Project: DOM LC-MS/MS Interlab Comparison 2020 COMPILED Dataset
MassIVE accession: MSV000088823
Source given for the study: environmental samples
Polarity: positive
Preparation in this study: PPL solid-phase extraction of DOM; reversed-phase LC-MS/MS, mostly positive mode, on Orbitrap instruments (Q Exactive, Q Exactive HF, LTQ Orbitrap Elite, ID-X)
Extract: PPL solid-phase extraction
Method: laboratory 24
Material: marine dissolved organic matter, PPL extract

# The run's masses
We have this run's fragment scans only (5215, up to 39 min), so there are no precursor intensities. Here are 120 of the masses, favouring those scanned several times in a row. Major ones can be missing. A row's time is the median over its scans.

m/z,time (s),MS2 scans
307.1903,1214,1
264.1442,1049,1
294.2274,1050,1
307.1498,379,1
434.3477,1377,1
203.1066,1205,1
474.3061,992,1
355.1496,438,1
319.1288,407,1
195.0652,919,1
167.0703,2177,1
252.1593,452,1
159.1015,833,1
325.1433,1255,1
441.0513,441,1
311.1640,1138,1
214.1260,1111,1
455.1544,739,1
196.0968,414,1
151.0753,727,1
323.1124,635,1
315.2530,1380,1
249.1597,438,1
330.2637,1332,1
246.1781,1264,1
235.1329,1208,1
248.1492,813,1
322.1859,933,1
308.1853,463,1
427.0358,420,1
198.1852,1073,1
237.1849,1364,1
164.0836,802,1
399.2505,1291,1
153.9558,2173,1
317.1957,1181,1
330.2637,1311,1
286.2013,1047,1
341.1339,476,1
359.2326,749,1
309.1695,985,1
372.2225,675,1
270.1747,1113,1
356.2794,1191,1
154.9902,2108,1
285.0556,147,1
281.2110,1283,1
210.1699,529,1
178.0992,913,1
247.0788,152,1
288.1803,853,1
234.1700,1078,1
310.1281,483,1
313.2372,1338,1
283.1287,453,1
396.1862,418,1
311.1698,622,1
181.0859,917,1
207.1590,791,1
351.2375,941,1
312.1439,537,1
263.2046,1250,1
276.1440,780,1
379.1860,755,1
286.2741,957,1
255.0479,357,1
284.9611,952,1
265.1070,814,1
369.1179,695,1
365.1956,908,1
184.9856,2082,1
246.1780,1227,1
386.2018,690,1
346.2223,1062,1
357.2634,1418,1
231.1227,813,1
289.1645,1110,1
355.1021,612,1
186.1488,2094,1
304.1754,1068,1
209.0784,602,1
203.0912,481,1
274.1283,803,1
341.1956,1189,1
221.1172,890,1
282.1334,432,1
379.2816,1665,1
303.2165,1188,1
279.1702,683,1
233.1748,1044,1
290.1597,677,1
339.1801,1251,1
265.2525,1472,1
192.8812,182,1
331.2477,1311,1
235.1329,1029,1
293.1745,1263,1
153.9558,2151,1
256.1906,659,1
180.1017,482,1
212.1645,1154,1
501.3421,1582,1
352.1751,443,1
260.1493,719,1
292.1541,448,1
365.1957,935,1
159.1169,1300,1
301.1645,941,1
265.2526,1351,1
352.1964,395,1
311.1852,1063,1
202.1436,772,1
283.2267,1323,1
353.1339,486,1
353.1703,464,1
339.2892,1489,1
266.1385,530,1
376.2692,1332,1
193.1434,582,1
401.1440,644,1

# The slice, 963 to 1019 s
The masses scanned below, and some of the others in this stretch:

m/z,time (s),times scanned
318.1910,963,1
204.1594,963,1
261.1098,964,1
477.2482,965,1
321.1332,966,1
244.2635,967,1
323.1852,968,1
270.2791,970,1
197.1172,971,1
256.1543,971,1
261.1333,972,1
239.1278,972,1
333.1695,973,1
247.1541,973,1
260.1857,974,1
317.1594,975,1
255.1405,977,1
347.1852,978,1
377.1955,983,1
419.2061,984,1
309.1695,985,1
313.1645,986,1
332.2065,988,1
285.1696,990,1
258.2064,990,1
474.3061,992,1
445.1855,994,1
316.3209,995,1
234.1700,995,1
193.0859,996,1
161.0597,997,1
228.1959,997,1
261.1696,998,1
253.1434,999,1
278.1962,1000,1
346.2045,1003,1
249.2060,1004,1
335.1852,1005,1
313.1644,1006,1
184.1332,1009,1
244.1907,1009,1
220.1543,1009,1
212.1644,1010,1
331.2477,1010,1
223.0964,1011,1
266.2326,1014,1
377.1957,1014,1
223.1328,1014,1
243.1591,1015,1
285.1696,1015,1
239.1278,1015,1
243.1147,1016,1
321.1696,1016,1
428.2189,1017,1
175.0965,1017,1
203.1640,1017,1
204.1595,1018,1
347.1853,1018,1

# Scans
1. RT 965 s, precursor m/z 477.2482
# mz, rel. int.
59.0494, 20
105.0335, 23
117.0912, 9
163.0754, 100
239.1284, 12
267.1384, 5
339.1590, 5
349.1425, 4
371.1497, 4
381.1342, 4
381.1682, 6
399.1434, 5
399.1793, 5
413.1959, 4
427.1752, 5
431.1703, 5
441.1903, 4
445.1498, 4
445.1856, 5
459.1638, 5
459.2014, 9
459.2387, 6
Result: Ion formula C26H37O8+; adduct and structure open.
Peak formulas, by exact mass:
459.2387: C26H35O7+ (loss of H2O)
413.1959: C24H29O6+
399.1793: C23H27O6+
267.1384: C18H19O2+
239.1284: C13H19O4+
163.0754: C10H11O2+
117.0912: C6H13O2+
105.0335: C7H5O+
59.0494: C3H7O+

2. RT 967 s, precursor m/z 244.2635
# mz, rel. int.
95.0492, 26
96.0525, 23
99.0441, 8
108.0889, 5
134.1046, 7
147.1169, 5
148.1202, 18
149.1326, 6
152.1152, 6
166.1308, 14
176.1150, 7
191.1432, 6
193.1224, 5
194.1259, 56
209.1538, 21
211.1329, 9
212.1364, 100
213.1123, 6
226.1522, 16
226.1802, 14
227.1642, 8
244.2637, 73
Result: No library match. No confident formula.

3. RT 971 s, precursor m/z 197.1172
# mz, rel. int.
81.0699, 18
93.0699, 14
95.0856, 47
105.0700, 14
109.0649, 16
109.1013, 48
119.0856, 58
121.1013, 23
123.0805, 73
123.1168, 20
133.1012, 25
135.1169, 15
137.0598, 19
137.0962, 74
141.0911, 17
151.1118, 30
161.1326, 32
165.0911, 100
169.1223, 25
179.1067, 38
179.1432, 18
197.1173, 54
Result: Ion formula C11H17O3+; adduct and structure open.
Peak formulas, by exact mass:
197.1173: precursor
179.1067: C11H15O2+ (loss of H2O)
169.1223: C10H17O2+ (loss of CO)
165.0911: C10H13O2+ (loss of CH4O)
151.1118: C10H15O+ (loss of CH2O2)
141.0911: C8H13O2+ (loss of C3H4O)
137.0962: C9H13O+ (loss of C2H4O2)
137.0598: C8H9O2+ (loss of C3H8O)
135.1169: C10H15+ (loss of CH2O3)
133.1012: C10H13+ (loss of CH2O2 + H2O)
123.1168: C9H15+ (loss of C2H2O3)
123.0805: C8H11O+ (loss of C3H6O2)
121.1013: C9H13+ (loss of C2H4O3)
119.0856: C9H11+ (loss of C2H6O3)
109.1013: C8H13+ (loss of C3H4O3)
109.0649: C7H9O+ (loss of C4H8O2)
105.0700: C8H9+ (loss of C3H8O3)
95.0856: C7H11+ (loss of C4H6O3)
93.0699: C7H9+ (loss of C4H8O3)
81.0699: C6H9+ (loss of C5H8O3)

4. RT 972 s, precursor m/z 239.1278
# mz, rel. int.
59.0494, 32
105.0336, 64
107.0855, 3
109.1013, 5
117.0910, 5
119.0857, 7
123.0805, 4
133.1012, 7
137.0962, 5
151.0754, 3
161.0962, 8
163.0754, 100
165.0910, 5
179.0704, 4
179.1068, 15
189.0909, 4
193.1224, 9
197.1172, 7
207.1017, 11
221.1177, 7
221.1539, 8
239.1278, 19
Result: Ion formula C13H19O4+; adduct and structure open. Likely class: Benzene and substituted derivatives.
Peak formulas, by exact mass:
239.1278: precursor
221.1177: C13H17O3+ (loss of H2O)
207.1017: C12H15O3+ (loss of CH4O)
197.1172: C11H17O3+ (loss of C2H2O)
193.1224: C12H17O2+ (loss of CH2O2)
189.0909: C12H13O2+
179.1068: C11H15O2+ (loss of C2H4O2)
165.0910: C10H13O2+ (loss of C3H6O2)
163.0754: C10H11O2+ (loss of C3H8O2)
161.0962: C11H13O+ (loss of C2H6O3)
137.0962: C9H13O+ (loss of C4H6O3)
133.1012: C10H13+ (loss of C3H6O4)
123.0805: C8H11O+ (loss of C5H8O3)
119.0857: C9H11+ (loss of C4H8O4)
117.0910: C6H13O2+ (loss of C7H6O2)
109.1013: C8H13+ (loss of C5H6O4)
105.0336: C7H5O+ (loss of C6H14O3)
59.0494: C3H7O+ (loss of C10H12O3)

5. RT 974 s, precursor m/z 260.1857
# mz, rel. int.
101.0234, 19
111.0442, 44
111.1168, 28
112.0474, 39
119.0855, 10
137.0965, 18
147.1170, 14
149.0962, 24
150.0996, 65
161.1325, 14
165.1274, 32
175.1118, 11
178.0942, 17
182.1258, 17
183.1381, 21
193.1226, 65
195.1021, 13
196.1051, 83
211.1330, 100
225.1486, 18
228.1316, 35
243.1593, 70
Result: Likely formula C13H22O4 ([M+NH4]+, ion C13H26NO4+).
Peak formulas, by exact mass:
243.1593: C13H23O4+ (loss of NH3)
225.1486: C13H21O3+ (loss of H2O + NH3)
211.1330: C12H19O3+
193.1226: C12H17O2+
183.1381: C11H19O2+ (loss of C2H7NO2)
175.1118: C12H15O+
165.1274: C11H17O+
161.1325: C12H17+
149.0962: C10H13O+
147.1170: C11H15+
137.0965: C9H13O+
119.0855: C9H11+
111.1168: C8H15+ (loss of C5H11NO4)
111.0442: C6H7O2+
101.0234: C4H5O3+ (loss of C9H21NO)

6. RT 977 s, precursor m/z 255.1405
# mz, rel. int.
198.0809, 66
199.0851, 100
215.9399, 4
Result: Ion formula C14H21O4+; adduct and structure open. The selected precursor is its M+2 isotope peak.

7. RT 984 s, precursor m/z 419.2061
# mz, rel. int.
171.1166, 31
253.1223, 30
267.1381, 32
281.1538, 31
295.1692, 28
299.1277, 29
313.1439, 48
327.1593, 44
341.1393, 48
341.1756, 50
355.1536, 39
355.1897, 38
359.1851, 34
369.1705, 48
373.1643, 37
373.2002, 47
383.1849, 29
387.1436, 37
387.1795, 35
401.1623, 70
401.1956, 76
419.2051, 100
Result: Ion formula C23H31O7+; adduct and structure open.
Peak formulas, by exact mass:
419.2051: precursor
401.1956: C23H29O6+ (loss of H2O)
387.1795: C22H27O6+ (loss of CH4O)
383.1849: C23H27O5+ (loss of 2 H2O)
373.2002: C22H29O5+ (loss of CH2O2)
373.1643: C21H25O6+ (loss of C2H6O)
369.1705: C22H25O5+
359.1851: C21H27O5+ (loss of C2H4O2)
355.1897: C22H27O4+ (loss of CH2O2 + H2O)
355.1536: C21H23O5+
341.1756: C21H25O4+ (loss of C2H6O3)
341.1393: C20H21O5+
327.1593: C20H23O4+ (loss of C3H8O3)
313.1439: C19H21O4+ (loss of C4H10O3)
299.1277: C18H19O4+ (loss of C5H12O3)
295.1692: C20H23O2+ (loss of C3H8O5)
281.1538: C19H21O2+ (loss of C4H10O5)
267.1381: C18H19O2+ (loss of C5H12O5)
253.1223: C17H17O2+ (loss of C6H14O5)
171.1166: C13H15+

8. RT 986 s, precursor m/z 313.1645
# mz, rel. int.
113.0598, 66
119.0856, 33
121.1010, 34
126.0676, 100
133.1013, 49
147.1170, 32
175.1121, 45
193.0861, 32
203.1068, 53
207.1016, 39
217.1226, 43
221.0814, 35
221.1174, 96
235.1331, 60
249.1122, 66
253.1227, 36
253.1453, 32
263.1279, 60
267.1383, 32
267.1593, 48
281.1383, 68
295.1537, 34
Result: Likely formula C16H24O6 ([M+H]+, ion C16H25O6+).
Peak formulas, by exact mass:
295.1537: C16H23O5+ (loss of H2O)
281.1383: C15H21O5+ (loss of CH4O)
267.1593: C15H23O4+ (loss of CH2O2)
263.1279: C15H19O4+
249.1122: C14H17O4+
235.1331: C14H19O3+ (loss of C2H6O3)
221.1174: C13H17O3+ (loss of C3H8O3)
217.1226: C14H17O2+
207.1016: C12H15O3+ (loss of C4H10O3)
203.1068: C13H15O2+
193.0861: C11H13O3+ (loss of C5H12O3)
175.1121: C12H15O+ (loss of C4H10O5)
147.1170: C11H15+ (loss of C5H10O6)
133.1013: C10H13+ (loss of C6H12O6)
121.1010: C9H13+ (loss of C7H12O6)
119.0856: C9H11+ (loss of C7H14O6)
113.0598: C6H9O2+

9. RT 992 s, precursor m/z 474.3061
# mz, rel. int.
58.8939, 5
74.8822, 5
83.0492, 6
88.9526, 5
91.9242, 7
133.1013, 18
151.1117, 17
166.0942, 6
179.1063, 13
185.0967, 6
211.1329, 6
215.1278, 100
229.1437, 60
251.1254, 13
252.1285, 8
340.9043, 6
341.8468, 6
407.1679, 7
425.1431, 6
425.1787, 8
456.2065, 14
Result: Best ion formula, uncertain: C24H44NO8+. This ion alone may not settle the call.
Peak formulas, by exact mass:
229.1437: C12H21O4+
215.1278: C11H19O4+
211.1329: C12H19O3+
185.0967: C13H13O+
179.1063: C11H15O2+
151.1117: C10H15O+
133.1013: C10H13+
83.0492: C5H7O+

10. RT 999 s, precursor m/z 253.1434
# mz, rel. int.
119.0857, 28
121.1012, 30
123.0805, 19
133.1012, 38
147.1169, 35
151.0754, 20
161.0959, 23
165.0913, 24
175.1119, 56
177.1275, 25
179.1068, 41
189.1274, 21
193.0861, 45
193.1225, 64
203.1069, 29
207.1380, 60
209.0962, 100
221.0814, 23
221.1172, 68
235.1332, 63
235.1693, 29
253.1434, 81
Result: Likely formula C14H20O4 ([M+H]+, ion C14H21O4+).
Peak formulas, by exact mass:
253.1434: precursor
235.1332: C14H19O3+ (loss of H2O)
221.1172: C13H17O3+ (loss of CH4O)
207.1380: C13H19O2+ (loss of CH2O2)
203.1069: C13H15O2+
193.1225: C12H17O2+ (loss of C2H4O2)
193.0861: C11H13O3+ (loss of C3H8O)
189.1274: C13H17O+ (loss of CH2O2 + H2O)
179.1068: C11H15O2+ (loss of C3H6O2)
177.1275: C12H17O+ (loss of C2H4O3)
175.1119: C12H15O+ (loss of C2H6O3)
165.0913: C10H13O2+ (loss of C4H8O2)
161.0959: C11H13O+ (loss of C3H8O3)
151.0754: C9H11O2+ (loss of C5H10O2)
147.1169: C11H15+ (loss of C3H6O4)
133.1012: C10H13+ (loss of C4H8O4)
123.0805: C8H11O+ (loss of C6H10O3)
121.1012: C9H13+ (loss of C5H8O4)
119.0857: C9H11+ (loss of C5H10O4)

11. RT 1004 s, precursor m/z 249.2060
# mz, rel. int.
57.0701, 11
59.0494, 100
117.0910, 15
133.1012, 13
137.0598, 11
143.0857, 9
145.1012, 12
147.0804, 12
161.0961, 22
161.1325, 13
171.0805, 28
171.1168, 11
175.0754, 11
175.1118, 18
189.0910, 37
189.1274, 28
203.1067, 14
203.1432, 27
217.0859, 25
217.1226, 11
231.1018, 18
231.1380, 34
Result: Likely formula C13H28O4 ([M+H]+, ion C13H29O4+).

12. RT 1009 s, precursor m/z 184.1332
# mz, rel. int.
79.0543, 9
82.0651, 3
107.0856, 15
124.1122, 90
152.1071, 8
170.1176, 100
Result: Likely formula C10H17NO2 ([M+H]+, ion C10H18NO2+).
Candidates for C10H17NO2 [M+H]+, with the chance of each:
methyl 8-cyanooctanoate, COC(=O)CCCCCCCC#N 34%
none of these 66%
Peak formulas, by exact mass:
170.1176: C9H16NO2+ (loss of CH2)
152.1071: C9H14NO+ (loss of CH4O)
124.1122: C8H14N+ (loss of C2H4O2)
107.0856: C8H11+ (loss of C2H7NO2)
79.0543: C6H7+ (loss of C4H11NO2)

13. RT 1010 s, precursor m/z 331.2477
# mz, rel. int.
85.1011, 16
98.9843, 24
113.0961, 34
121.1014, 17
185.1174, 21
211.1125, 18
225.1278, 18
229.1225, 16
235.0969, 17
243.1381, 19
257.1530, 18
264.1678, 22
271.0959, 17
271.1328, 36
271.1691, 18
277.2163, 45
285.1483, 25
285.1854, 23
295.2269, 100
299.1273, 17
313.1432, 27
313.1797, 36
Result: Likely formula C18H34O5 ([M+H]+, ion C18H35O5+).

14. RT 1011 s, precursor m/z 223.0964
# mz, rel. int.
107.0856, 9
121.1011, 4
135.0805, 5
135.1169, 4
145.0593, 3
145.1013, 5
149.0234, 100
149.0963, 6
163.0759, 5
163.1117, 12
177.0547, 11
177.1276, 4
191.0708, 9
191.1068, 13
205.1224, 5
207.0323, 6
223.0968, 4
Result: [M+H]+ of C12H14O4; a weak lead is Diethyl phthalate, CCOC(=O)c1ccccc1C(=O)OCC or something close to it.
Candidates for C12H14O4 [M+H]+, with the chance of each:
Diethyl phthalate, CCOC(=O)c1ccccc1C(=O)OCC 23%
none of these 77%
Peak formulas, by exact mass:
223.0968: precursor
191.0708: C11H11O3+ (loss of CH4O)
177.0547: C10H9O3+ (loss of C2H6O)
163.0759: C10H11O2+ (loss of C2H4O2)
149.0963: C10H13O+ (loss of C2H2O3)
149.0234: C8H5O3+ (loss of C4H10O)
145.1013: C11H13+ (loss of CH2O4)
135.1169: C10H15+ (loss of C2O4)
135.0805: C9H11O+ (loss of C3H4O3)
121.1011: C9H13+ (loss of C3H2O4)
107.0856: C8H11+ (loss of C4H4O4)

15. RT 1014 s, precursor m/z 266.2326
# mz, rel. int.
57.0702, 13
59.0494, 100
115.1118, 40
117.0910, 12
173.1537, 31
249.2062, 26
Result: [M+NH4]+ of C13H28O4; a weak lead is Tri(propylene glycol) butyl ether, CCCCOCC(C)OCC(C)OCC(C)O or something close to it.
Candidates for C13H28O4 [M+NH4]+, with the chance of each:
Tri(propylene glycol) butyl ether, CCCCOCC(C)OCC(C)OCC(C)O 37%
3-[3-(3-butoxypropoxy)propoxy]propan-1-ol, CCCCOCCCOCCCOCCCO 14%
none of these 49%
Peak formulas, by exact mass:
249.2062: C13H29O4+ (loss of NH3)
173.1537: C10H21O2+
117.0910: C6H13O2+
115.1118: C7H15O+
59.0494: C3H7O+
57.0702: C4H9+

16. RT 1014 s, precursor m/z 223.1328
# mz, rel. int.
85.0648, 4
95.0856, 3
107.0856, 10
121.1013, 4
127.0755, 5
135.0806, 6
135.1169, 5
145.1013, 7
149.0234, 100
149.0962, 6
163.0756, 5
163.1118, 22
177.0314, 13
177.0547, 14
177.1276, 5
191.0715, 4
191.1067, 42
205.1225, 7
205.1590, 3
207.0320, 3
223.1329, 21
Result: Likely formula C13H18O3 ([M+H]+, ion C13H19O3+). Much of the strong signal is not assigned to this ion.

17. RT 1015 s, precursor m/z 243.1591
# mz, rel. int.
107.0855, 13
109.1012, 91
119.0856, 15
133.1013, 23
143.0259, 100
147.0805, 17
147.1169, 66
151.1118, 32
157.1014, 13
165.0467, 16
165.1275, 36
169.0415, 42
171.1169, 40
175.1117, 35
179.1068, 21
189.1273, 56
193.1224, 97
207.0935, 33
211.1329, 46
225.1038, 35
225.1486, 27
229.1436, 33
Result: Likely formula C13H22O4 ([M+H]+, ion C13H23O4+).
Peak formulas, by exact mass:
229.1436: C12H21O4+ (loss of CH2)
225.1486: C13H21O3+ (loss of H2O)
211.1329: C12H19O3+ (loss of CH4O)
193.1224: C12H17O2+
189.1273: C13H17O+ (loss of 3 H2O)
179.1068: C11H15O2+
175.1117: C12H15O+
171.1169: C13H15+
165.1275: C11H17O+ (loss of C2H6O3)
157.1014: C12H13+
151.1118: C10H15O+ (loss of C3H8O3)
147.1169: C11H15+
147.0805: C10H11O+
133.1013: C10H13+
119.0856: C9H11+
109.1012: C8H13+ (loss of C5H10O4)
107.0855: C8H11+ (loss of C5H12O4)

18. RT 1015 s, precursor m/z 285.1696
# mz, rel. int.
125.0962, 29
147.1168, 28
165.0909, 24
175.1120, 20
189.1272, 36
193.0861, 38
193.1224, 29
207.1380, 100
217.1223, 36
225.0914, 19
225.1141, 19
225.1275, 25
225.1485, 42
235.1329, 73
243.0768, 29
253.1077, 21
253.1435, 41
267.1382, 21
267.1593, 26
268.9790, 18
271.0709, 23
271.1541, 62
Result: Likely formula C15H24O5 ([M+H]+, ion C15H25O5+).
Peak formulas, by exact mass:
271.1541: C14H23O5+ (loss of CH2)
267.1593: C15H23O4+ (loss of H2O)
253.1435: C14H21O4+ (loss of CH4O)
235.1329: C14H19O3+
225.1485: C13H21O3+ (loss of C2H4O2)
217.1223: C14H17O2+
207.1380: C13H19O2+ (loss of C2H6O3)
193.1224: C12H17O2+ (loss of C3H8O3)
189.1272: C13H17O+
175.1120: C12H15O+
165.0909: C10H13O2+ (loss of C5H12O3)
147.1168: C11H15+ (loss of C4H10O5)
125.0962: C8H13O+ (loss of C7H12O4)

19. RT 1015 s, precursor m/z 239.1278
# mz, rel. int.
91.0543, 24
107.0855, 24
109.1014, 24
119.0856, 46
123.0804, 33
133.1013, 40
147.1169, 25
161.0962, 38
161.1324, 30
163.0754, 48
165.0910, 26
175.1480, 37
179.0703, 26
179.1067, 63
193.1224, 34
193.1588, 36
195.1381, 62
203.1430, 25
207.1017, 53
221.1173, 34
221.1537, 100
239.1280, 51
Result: Likely formula C13H18O4 ([M+H]+, ion C13H19O4+). This scan alone may not settle the call.
Peak formulas, by exact mass:
239.1280: precursor
221.1173: C13H17O3+ (loss of H2O)
207.1017: C12H15O3+ (loss of CH4O)
195.1381: C12H19O2+ (loss of CO2)
193.1224: C12H17O2+ (loss of CH2O2)
179.1067: C11H15O2+ (loss of C2H4O2)
179.0703: C10H11O3+ (loss of C3H8O)
165.0910: C10H13O2+ (loss of C3H6O2)
163.0754: C10H11O2+ (loss of C3H8O2)
161.1324: C12H17+ (loss of CH2O4)
161.0962: C11H13O+ (loss of C2H6O3)
147.1169: C11H15+ (loss of C2H4O4)
133.1013: C10H13+ (loss of C3H6O4)
123.0804: C8H11O+ (loss of C5H8O3)
119.0856: C9H11+ (loss of C4H8O4)
109.1014: C8H13+ (loss of C5H6O4)
107.0855: C8H11+ (loss of C5H8O4)
91.0543: C7H7+ (loss of C6H12O4)

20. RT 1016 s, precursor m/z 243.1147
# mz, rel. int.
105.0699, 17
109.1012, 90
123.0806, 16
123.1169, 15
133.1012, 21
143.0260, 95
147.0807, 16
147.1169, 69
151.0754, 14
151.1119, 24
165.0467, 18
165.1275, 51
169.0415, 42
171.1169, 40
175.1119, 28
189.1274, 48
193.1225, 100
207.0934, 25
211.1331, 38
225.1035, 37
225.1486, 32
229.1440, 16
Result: Ion formula C13H20ClO2+; adduct and structure open.
Peak formulas, by exact mass:
225.1035: C13H18ClO+ (loss of H2O)
207.0934: C13H16Cl+ (loss of 2 H2O)
193.1225: C12H17O2+ (loss of CH3Cl)
189.1274: C13H17O+
175.1119: C12H15O+
171.1169: C13H15+
169.0415: C9H10ClO+ (loss of C4H10O)
165.1275: C11H17O+ (loss of C2H3ClO)
165.0467: C10H10Cl+
151.1119: C10H15O+ (loss of C3H5ClO)
151.0754: C9H11O2+ (loss of C4H9Cl)
147.1169: C11H15+ (loss of C2H5ClO2)
147.0807: C10H11O+
143.0260: C7H8ClO+ (loss of C6H12O)
133.1012: C10H13+ (loss of C3H7ClO2)
123.1169: C9H15+ (loss of C4H5ClO2)
123.0806: C8H11O+ (loss of C5H9ClO)
109.1012: C8H13+ (loss of C5H7ClO2)
105.0699: C8H9+ (loss of C5H11ClO2)

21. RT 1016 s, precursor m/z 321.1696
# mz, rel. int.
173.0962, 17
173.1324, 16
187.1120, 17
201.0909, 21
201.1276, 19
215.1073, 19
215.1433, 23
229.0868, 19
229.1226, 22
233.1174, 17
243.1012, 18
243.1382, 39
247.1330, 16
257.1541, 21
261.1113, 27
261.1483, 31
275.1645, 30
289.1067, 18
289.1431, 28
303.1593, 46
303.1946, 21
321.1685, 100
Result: Best ion formula, uncertain: C18H25O5+. This scan alone may not settle the call.
Peak formulas, by exact mass:
321.1685: precursor
303.1593: C18H23O4+ (loss of H2O)
289.1431: C17H21O4+ (loss of CH4O)
275.1645: C17H23O3+ (loss of CH2O2)
261.1483: C16H21O3+ (loss of C2H4O2)
261.1113: C15H17O4+ (loss of C3H8O)
257.1541: C17H21O2+ (loss of CH2O2 + H2O)
247.1330: C15H19O3+ (loss of C3H6O2)
243.1382: C16H19O2+ (loss of C2H6O3)
243.1012: C15H15O3+
233.1174: C14H17O3+ (loss of C4H8O2)
229.1226: C15H17O2+ (loss of C3H8O3)
215.1433: C15H19O+ (loss of C3H6O4)
215.1073: C14H15O2+ (loss of C4H10O3)
201.1276: C14H17O+ (loss of C4H8O4)
201.0909: C13H13O2+ (loss of C5H12O3)
187.1120: C13H15O+ (loss of C5H10O4)
173.1324: C13H17+ (loss of C5H8O5)
173.0962: C12H13O+ (loss of C6H12O4)

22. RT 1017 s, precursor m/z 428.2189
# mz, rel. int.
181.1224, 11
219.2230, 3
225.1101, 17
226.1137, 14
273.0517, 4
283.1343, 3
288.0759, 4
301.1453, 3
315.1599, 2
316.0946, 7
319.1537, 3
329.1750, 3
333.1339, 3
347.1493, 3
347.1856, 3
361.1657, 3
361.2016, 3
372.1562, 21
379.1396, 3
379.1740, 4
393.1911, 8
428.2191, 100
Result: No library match. No confident formula. Precursor loses C4H8 to 372.1562.

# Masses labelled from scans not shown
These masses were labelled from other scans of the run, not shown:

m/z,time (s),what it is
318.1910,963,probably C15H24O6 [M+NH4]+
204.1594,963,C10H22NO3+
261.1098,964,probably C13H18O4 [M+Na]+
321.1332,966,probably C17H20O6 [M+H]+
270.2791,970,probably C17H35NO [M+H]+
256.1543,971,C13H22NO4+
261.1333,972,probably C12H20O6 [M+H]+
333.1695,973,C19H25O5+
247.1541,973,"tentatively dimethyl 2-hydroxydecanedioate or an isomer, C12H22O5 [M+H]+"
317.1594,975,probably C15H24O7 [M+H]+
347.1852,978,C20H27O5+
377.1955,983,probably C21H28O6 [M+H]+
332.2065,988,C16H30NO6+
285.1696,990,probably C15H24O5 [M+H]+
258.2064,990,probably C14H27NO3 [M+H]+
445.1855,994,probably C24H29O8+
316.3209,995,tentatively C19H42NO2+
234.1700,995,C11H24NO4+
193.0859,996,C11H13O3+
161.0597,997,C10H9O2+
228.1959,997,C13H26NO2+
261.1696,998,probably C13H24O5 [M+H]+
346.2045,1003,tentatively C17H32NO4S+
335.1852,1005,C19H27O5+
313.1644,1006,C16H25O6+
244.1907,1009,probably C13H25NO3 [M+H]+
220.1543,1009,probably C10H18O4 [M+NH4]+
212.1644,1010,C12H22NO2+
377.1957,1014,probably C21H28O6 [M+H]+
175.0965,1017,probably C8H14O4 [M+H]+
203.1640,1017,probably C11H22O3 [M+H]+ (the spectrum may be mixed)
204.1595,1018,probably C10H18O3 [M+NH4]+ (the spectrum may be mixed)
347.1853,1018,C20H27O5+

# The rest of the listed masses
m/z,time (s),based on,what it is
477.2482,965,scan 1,C26H37O8+
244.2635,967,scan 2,unassigned
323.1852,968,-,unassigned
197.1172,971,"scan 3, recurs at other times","C11H17O3+ (perhaps background, or a peak's tail)"
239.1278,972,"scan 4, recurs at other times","C13H19O4+ (perhaps background, or a peak's tail)"
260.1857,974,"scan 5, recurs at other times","probably C13H22O4 [M+NH4]+ (perhaps background, or a peak's tail)"
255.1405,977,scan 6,perhaps an isotope peak of C14H21O4+
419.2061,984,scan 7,C23H31O7+
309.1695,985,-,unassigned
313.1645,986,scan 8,probably C16H24O6 [M+H]+
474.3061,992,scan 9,tentatively C24H44NO8+
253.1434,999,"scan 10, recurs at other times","probably C14H20O4 [M+H]+ (perhaps background, or a peak's tail)"
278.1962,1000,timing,probably [M+NH4]+ of the molecule that gives 261.1696 (C13H24O5)
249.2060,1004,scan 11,probably C13H28O4 [M+H]+
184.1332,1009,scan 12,probably C10H17NO2 [M+H]+
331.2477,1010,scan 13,probably C18H34O5 [M+H]+
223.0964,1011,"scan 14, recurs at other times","tentatively Diethyl phthalate or an isomer, C12H14O4 [M+H]+, usually a lab contaminant (perhaps background, or a peak's tail)"
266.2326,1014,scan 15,"tentatively Tri(propylene glycol) butyl ether or an isomer, C13H28O4 [M+NH4]+, usually a lab contaminant"
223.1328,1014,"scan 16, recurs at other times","probably C13H18O3 [M+H]+ (the spectrum may be mixed) (perhaps background, or a peak's tail)"
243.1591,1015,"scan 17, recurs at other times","probably C13H22O4 [M+H]+ (perhaps background, or a peak's tail)"
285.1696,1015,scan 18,probably C15H24O5 [M+H]+
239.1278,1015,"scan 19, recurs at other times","probably C13H18O4 [M+H]+ (perhaps background, or a peak's tail)"
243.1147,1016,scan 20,C13H20ClO2+
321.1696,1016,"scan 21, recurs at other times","tentatively C18H25O5+ (perhaps background, or a peak's tail)"
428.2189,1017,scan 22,unassigned

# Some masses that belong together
- At 998 s, 2 masses probably come from one molecule, C13H24O5: 261.1696 [M+H]+ and 278.1962 [M+NH4]+.